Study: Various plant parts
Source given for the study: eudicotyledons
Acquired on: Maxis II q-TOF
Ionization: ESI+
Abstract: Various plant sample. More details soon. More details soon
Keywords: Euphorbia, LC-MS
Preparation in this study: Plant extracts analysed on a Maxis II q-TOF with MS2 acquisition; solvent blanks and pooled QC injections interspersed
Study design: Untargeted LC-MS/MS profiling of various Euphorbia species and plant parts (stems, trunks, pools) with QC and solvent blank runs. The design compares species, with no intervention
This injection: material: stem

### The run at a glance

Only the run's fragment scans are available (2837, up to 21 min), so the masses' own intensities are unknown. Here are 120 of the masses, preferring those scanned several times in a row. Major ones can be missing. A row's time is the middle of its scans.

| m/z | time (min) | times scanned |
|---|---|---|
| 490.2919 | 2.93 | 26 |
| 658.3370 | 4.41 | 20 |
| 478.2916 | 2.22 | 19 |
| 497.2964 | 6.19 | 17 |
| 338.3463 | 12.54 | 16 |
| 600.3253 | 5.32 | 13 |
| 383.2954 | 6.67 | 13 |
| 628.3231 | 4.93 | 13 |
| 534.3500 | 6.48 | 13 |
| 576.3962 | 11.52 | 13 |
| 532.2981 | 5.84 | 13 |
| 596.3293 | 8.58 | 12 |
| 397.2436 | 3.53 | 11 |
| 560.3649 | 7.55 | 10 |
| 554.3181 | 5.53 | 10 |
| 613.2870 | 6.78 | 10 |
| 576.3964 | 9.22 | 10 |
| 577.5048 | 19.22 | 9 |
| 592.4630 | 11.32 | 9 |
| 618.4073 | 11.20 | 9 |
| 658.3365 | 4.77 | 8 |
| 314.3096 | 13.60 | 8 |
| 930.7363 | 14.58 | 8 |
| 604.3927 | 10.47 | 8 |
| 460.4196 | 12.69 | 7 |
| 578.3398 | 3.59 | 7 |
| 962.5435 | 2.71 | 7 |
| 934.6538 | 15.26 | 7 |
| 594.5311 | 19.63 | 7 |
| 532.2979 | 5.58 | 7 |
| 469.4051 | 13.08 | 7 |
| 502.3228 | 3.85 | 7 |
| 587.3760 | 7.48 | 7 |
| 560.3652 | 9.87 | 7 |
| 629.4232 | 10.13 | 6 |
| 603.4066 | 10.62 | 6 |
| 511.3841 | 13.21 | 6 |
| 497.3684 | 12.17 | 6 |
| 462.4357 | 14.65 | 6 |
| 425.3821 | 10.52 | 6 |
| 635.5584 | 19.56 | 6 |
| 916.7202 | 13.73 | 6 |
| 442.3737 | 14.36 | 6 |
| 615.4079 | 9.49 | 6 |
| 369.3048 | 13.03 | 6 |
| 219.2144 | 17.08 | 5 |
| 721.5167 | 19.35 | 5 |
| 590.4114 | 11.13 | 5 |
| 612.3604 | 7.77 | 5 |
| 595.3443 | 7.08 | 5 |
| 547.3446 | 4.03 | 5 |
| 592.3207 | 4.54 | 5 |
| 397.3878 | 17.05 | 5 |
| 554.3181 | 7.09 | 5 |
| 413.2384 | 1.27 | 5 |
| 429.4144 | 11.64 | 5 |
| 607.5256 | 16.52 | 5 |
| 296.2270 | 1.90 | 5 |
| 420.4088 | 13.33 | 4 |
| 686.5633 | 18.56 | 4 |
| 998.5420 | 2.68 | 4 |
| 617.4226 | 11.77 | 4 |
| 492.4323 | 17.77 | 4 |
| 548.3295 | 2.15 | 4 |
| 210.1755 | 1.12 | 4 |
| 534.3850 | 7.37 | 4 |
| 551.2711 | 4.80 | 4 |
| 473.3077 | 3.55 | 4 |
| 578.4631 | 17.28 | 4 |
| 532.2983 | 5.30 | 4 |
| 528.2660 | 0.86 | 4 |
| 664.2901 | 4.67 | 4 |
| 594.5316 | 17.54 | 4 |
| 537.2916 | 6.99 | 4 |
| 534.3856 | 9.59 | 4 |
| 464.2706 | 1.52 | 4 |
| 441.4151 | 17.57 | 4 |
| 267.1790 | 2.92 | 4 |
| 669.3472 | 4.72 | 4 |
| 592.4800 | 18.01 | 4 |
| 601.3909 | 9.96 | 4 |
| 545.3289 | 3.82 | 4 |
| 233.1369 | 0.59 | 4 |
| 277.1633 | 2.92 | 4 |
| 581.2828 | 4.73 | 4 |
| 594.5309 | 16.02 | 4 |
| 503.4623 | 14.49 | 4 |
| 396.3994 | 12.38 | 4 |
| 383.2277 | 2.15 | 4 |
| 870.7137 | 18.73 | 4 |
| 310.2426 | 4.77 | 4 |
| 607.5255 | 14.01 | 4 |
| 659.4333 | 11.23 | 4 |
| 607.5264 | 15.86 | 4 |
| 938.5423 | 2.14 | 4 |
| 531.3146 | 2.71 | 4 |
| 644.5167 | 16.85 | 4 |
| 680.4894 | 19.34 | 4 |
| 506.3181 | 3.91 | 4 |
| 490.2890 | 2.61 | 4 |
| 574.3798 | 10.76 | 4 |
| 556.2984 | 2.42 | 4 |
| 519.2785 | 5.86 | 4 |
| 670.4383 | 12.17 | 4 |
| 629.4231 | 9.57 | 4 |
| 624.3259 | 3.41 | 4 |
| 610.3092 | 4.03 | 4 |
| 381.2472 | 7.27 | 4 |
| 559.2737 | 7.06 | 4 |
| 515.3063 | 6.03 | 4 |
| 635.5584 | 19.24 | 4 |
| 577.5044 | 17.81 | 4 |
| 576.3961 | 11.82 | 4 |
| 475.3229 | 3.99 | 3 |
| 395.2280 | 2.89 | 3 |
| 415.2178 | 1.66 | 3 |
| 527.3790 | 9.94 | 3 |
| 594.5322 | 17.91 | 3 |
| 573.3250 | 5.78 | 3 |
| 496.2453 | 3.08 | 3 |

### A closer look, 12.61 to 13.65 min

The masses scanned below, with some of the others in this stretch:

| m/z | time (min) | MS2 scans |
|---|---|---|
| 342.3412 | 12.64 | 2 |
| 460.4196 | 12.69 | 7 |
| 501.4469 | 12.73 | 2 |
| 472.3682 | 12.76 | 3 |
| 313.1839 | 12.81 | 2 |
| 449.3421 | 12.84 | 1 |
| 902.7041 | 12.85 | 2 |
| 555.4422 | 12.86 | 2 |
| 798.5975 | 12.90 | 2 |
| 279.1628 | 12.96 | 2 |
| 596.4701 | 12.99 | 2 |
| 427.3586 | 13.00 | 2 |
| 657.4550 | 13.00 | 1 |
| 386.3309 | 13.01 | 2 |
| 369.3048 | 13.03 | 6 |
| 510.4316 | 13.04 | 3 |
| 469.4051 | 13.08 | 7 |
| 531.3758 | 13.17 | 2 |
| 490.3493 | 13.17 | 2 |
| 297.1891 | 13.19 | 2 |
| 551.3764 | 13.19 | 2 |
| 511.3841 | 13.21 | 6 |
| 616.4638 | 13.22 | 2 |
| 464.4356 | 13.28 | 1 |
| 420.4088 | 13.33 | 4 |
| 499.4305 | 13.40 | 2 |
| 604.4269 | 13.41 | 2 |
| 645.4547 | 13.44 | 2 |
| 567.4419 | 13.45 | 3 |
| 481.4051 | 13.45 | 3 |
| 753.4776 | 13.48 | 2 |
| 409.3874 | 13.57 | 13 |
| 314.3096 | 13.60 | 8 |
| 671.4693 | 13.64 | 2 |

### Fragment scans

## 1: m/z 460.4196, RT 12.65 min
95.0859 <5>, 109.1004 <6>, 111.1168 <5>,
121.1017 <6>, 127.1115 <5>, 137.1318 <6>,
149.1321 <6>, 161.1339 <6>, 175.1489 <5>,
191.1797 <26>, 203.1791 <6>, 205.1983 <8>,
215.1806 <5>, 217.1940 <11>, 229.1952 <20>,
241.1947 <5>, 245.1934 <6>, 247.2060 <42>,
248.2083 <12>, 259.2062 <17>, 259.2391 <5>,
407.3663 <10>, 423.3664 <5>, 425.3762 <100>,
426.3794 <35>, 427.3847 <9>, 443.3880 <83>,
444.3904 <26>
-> Ion C30H54NO2+, likely [M+NH4]+ of C30H50O2; structure open.
Annotated peaks:
- 95.0859 C7H11+
- 109.1004 C8H13+
- 111.1168 C8H15+
- 121.1017 C9H13+
- 127.1115 C8H15O+
- 137.1318 C10H17+
- 149.1321 C11H17+
- 161.1339 C12H17+
- 175.1489 C13H19+
- 191.1797 C14H23+
- 203.1791 C15H23+
- 215.1806 C16H23+
- 217.1940 C16H25+
- 229.1952 C17H25+
- 241.1947 C18H25+
- 247.2060 C17H27O+
- 259.2062 C18H27O+
- 259.2391 C19H31+
- 407.3663 C30H47+ (loss of 2 H2O + NH3)
- 425.3762 C30H49O+ (loss of H2O + NH3)
- 443.3880 C30H51O2+ (loss of NH3)

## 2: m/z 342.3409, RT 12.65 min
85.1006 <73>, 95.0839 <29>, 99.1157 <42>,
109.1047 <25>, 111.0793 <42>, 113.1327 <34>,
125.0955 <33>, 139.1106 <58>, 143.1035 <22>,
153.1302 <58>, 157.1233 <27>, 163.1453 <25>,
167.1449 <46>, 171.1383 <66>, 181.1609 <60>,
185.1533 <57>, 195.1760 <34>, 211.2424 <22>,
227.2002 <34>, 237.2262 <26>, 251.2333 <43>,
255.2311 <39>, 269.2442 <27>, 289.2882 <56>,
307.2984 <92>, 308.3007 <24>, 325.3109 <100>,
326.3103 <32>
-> Small ions: 113.1327 C8H17+, 99.1157 C7H15+, 85.1006 C6H13+. Formula: undetermined. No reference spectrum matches.

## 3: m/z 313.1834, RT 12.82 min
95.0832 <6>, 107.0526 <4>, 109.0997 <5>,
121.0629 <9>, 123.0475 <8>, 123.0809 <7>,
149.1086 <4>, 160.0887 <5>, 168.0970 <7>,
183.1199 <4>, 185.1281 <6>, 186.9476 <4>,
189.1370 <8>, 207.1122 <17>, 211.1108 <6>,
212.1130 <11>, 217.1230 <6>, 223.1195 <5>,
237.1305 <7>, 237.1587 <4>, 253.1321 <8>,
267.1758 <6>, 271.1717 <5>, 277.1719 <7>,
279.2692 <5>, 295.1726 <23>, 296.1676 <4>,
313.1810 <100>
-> Best ion formula, uncertain: C20H25O3+. A better scan would help confirm this.

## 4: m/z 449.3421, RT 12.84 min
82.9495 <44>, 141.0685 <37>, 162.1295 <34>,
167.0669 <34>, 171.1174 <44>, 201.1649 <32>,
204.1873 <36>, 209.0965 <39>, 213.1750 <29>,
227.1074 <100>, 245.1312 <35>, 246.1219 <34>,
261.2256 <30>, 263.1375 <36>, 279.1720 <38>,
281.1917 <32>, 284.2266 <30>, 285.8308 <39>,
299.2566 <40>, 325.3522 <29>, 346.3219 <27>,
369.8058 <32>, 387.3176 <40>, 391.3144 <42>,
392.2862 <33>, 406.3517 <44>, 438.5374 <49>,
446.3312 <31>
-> Best ion formula, uncertain: C29H46NaO2+. Another ion of the same compound would help confirm this. Much of the strong signal is not assigned to this ion.

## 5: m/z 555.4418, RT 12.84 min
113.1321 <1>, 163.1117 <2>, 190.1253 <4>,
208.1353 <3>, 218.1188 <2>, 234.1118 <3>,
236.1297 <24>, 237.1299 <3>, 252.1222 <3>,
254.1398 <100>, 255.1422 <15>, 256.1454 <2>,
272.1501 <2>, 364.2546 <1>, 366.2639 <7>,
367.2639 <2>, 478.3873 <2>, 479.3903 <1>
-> Best ion formula, uncertain: C31H59N2O6+.
Annotated peaks:
- 254.1398 C13H20NO4+
- 366.2639 C21H36NO4+

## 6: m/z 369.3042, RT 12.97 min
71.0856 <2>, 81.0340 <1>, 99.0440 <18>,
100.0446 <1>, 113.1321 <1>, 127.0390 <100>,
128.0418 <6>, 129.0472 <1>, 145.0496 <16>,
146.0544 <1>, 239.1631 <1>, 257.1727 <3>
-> Ion C22H41O4+, likely [M+H]+ of C22H40O4; structure open.
Annotated peaks:
- 99.0440 C5H7O2+
- 127.0390 C6H7O3+
- 145.0496 C6H9O4+

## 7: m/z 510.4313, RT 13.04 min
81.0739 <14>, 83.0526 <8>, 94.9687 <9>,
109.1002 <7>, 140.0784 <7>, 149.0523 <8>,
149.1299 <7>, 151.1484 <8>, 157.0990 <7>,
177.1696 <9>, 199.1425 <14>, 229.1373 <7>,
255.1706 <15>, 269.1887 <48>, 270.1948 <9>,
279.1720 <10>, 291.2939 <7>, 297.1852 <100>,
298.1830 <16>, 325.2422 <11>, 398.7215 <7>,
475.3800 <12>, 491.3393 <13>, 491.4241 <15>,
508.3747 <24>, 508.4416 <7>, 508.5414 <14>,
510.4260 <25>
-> Small ions: 151.1484 C11H19+. Ranked ion formulas (unconfirmed): C34H56NO2+, score 0.42. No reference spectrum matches.

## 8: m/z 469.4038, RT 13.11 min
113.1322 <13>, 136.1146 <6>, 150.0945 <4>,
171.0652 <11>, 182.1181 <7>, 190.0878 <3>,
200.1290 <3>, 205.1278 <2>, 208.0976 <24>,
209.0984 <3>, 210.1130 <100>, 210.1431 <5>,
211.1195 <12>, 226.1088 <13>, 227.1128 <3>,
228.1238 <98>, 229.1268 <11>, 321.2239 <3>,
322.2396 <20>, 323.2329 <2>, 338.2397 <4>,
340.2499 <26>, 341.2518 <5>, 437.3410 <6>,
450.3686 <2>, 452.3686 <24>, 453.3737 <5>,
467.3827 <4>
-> Best ion formula, uncertain: C27H53N2O4+. A better scan would help confirm this.
Annotated peaks:
- 113.1322 C8H17+
- 171.0652 C8H11O4+
- 182.1181 C10H16NO2+
- 208.0976 C11H14NO3+
- 210.1130 C11H16NO3+
- 226.1088 C11H16NO4+
- 228.1238 C11H18NO4+
- 340.2499 C19H34NO4+
- 452.3686 C27H50NO4+ (loss of NH3)

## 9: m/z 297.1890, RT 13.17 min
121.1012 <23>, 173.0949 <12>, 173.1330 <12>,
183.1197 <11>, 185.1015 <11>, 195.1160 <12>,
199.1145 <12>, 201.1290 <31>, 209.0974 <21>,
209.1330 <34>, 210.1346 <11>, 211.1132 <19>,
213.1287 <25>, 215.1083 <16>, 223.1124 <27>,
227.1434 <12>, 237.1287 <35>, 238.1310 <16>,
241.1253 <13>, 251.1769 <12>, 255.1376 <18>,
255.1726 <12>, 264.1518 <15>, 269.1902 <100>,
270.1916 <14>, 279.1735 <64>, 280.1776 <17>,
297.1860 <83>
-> Best ion formula, uncertain: C20H25O2+.
Annotated peaks:
- 121.1012 C9H13+
- 173.0949 C12H13O+
- 173.1330 C13H17+
- 195.1160 C15H15+
- 201.1290 C14H17O+ (loss of C6H8O)
- 209.0974 C15H13O+ (loss of C5H12O)
- 209.1330 C16H17+ (loss of C4H8O2)
- 211.1132 C15H15O+ (loss of C5H10O)
- 213.1287 C15H17O+ (loss of C5H8O)
- 215.1083 C14H15O2+ (loss of C6H10)
- 223.1124 C16H15O+ (loss of C4H10O)
- 227.1434 C16H19O+ (loss of C4H6O)
- 237.1287 C17H17O+ (loss of C3H8O)
- 251.1769 C19H23+ (loss of CH2O2)
- 255.1376 C17H19O2+ (loss of C3H6)
- 255.1726 C18H23O+ (loss of C2H2O)
- 269.1902 C19H25O+ (loss of CO)
- 279.1735 C20H23O+ (loss of H2O)
- 297.1860 C20H25O2+ precursor

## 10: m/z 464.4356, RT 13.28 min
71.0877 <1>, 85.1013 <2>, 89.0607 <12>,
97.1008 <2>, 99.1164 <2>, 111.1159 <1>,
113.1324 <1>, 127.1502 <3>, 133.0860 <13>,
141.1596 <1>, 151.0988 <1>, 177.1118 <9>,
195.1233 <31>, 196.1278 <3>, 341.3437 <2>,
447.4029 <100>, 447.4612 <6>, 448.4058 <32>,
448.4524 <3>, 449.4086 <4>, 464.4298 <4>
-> [M+NH4]+ of C26H54O5; a weak lead is 2-[2-[2-(2-octadecoxyethoxy)ethoxy]ethoxy]ethanol, CCCCCCCCCCCCCCCCCCOCCOCCOCCOCCO or something close to it.
Annotated peaks:
- 195.1233 C8H19O5+
- 447.4029 C26H55O5+ (loss of NH3)
- 464.4298 C26H58NO5+ precursor

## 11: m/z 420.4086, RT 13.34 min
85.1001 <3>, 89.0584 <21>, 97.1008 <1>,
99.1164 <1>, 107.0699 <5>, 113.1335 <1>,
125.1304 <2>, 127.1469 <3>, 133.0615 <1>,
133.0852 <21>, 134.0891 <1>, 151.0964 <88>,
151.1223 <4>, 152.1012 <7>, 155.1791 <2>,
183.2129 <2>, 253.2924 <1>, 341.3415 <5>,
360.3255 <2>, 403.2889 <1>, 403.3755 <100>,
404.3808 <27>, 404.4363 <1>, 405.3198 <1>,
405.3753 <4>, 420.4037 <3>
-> Ion C24H54NO4+, likely [M+NH4]+ of C24H50O4; structure open. A better scan would help confirm this.
Possible structures for C24H50O4 [M+NH4]+ (probability):
- 2-[2-(2-octadecoxyethoxy)ethoxy]ethanol, CCCCCCCCCCCCCCCCCCOCCOCCOCCO: 41%
- other: 59%
Annotated peaks:
- 107.0699 C4H11O3+
- 151.0964 C6H15O4+
- 341.3415 C22H45O2+
- 403.3755 C24H51O4+ (loss of NH3)
- 420.4037 C24H54NO4+ precursor

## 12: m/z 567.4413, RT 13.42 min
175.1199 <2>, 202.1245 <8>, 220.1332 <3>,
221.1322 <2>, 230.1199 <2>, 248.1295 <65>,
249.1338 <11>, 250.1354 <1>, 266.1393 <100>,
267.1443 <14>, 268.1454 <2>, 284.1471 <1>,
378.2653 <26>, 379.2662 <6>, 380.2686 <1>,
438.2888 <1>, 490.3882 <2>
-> Best ion formula, uncertain: C32H59N2O6+. A better scan would help confirm this.
Annotated peaks:
- 202.1245 C13H16NO+
- 248.1295 C14H18NO3+
- 266.1393 C14H20NO4+
- 378.2653 C22H36NO4+

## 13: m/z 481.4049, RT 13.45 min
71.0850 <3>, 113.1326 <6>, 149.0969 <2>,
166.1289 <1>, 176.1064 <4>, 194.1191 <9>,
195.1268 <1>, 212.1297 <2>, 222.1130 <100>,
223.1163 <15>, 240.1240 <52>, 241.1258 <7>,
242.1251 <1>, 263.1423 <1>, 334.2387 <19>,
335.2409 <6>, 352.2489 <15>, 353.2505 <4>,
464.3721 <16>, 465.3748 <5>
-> Ion C28H53N2O4+, likely [M+NH4]+ of C28H49NO4; structure open. Likely class: Fatty Acyls. A better scan would help confirm this.
Annotated peaks:
- 113.1326 C8H17+
- 194.1191 C11H16NO2+
- 222.1130 C12H16NO3+
- 240.1240 C12H18NO4+
- 352.2489 C20H34NO4+
- 464.3721 C28H50NO4+ (loss of NH3)

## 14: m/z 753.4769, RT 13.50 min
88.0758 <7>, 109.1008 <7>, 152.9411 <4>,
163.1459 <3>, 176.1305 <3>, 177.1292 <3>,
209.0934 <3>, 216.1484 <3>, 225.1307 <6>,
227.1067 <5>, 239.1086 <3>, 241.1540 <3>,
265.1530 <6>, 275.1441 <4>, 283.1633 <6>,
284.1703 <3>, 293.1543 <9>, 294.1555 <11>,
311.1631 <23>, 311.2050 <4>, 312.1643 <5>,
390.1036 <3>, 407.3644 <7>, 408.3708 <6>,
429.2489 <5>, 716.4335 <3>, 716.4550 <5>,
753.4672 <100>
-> Small ions: 88.0758 C4H10NO+. Formula: undetermined. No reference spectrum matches.

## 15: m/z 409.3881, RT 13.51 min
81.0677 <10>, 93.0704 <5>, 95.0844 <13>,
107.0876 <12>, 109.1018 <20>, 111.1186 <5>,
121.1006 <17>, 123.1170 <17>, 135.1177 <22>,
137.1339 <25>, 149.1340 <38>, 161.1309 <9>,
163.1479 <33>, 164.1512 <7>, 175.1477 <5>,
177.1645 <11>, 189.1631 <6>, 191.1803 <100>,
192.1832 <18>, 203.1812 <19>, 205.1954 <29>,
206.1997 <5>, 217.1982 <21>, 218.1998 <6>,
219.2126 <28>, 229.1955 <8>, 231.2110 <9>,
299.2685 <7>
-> Small ions: 149.1340 C11H17+, 137.1339 C10H17+, 135.1177 C10H15+, 109.1018 C8H13+, 93.0704 C7H9+. Formula: undetermined. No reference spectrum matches.

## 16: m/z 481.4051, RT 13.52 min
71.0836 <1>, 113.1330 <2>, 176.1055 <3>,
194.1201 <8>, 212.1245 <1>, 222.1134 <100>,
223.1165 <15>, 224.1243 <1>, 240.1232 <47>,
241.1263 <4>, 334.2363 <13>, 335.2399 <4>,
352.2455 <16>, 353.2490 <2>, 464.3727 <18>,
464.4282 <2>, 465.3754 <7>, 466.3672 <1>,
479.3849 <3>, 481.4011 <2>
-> Ion C28H53N2O4+, likely [M+NH4]+ of C28H49NO4; structure open. Likely class: Fatty Acyls.
Annotated peaks:
- 222.1134 C12H16NO3+
- 240.1232 C12H18NO4+
- 352.2455 C20H34NO4+
- 464.3727 C28H50NO4+ (loss of NH3)
- 481.4011 C28H53N2O4+ precursor

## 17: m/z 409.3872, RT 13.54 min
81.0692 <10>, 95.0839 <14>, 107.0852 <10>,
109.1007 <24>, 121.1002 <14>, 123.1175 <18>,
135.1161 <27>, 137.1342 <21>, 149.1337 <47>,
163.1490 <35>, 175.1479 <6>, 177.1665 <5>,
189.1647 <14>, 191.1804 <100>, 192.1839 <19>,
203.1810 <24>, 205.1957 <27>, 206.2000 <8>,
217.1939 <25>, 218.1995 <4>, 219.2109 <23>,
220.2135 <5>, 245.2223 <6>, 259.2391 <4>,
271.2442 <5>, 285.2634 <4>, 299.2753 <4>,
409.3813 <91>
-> Best ion formula, uncertain: C30H49+. Possibly formed in the source.
Annotated peaks:
- 81.0692 C6H9+
- 95.0839 C7H11+
- 107.0852 C8H11+
- 109.1007 C8H13+
- 121.1002 C9H13+
- 123.1175 C9H15+
- 135.1161 C10H15+
- 149.1337 C11H17+
- 163.1490 C12H19+
- 175.1479 C13H19+
- 189.1647 C14H21+
- 191.1804 C14H23+
- 203.1810 C15H23+
- 205.1957 C15H25+
- 217.1939 C16H25+
- 219.2109 C16H27+
- 259.2391 C19H31+
- 271.2442 C20H31+
- 299.2753 C22H35+
- 409.3813 C30H49+ precursor

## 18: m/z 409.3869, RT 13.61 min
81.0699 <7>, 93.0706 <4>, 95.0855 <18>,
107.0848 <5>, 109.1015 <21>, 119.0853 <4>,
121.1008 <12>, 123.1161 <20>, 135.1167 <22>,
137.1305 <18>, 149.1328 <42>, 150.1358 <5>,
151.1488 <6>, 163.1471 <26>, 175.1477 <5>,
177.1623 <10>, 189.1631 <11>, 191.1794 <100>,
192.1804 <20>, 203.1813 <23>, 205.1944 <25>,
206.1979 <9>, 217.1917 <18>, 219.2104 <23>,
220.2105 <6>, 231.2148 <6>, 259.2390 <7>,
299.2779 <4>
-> Small ions: 151.1488 C11H19+, 149.1328 C11H17+, 109.1015 C8H13+. Ranked ion formulas (unconfirmed): C30H49+, score 0.34. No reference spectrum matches.

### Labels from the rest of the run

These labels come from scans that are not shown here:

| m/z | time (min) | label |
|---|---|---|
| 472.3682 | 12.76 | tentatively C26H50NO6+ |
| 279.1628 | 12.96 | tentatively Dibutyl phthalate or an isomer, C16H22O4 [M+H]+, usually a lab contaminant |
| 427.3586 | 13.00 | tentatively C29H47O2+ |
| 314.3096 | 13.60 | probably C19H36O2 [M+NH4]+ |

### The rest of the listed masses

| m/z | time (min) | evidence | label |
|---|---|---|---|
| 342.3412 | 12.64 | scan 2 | unassigned |
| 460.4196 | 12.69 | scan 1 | probably C30H50O2 [M+NH4]+ |
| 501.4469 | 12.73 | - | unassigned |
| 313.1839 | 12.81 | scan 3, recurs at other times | tentatively C20H25O3+ (perhaps background, or a peak's tail) |
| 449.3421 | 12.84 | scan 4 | tentatively C29H46NaO2+ (the spectrum may be mixed) |
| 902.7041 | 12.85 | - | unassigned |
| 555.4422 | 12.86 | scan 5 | tentatively C31H59N2O6+ |
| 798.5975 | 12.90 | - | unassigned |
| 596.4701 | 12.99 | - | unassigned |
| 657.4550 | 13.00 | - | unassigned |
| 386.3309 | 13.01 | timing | probably [M+NH4]+ of the molecule that gives 369.3048 (C22H40O4) |
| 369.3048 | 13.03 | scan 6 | probably C22H40O4 [M+H]+ |
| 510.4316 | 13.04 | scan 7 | unassigned |
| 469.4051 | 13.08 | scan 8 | tentatively C27H53N2O4+ |
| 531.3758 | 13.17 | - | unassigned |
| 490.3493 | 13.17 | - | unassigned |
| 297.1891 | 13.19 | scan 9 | tentatively C20H25O2+ |
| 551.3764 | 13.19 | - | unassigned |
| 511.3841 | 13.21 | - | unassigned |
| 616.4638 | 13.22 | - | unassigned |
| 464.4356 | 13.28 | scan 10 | tentatively 2-[2-[2-(2-octadecoxyethoxy)ethoxy]ethoxy]ethanol or an isomer, C26H54O5 [M+NH4]+, usually a lab contaminant |
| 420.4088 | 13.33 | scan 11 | probably C24H50O4 [M+NH4]+ |
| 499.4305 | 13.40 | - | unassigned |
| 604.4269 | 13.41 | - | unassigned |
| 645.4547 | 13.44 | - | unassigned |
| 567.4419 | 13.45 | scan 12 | tentatively C32H59N2O6+ |
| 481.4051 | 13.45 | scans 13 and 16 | probably C28H49NO4 [M+NH4]+ |
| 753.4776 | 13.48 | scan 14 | unassigned |
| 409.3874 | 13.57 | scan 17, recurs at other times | tentatively C30H49+ (perhaps background, or a peak's tail) |
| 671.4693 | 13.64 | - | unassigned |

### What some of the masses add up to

- At 13.03 min, 2 masses probably come from one molecule, C22H40O4: 369.3048 [M+H]+ and 386.3309 [M+NH4]+.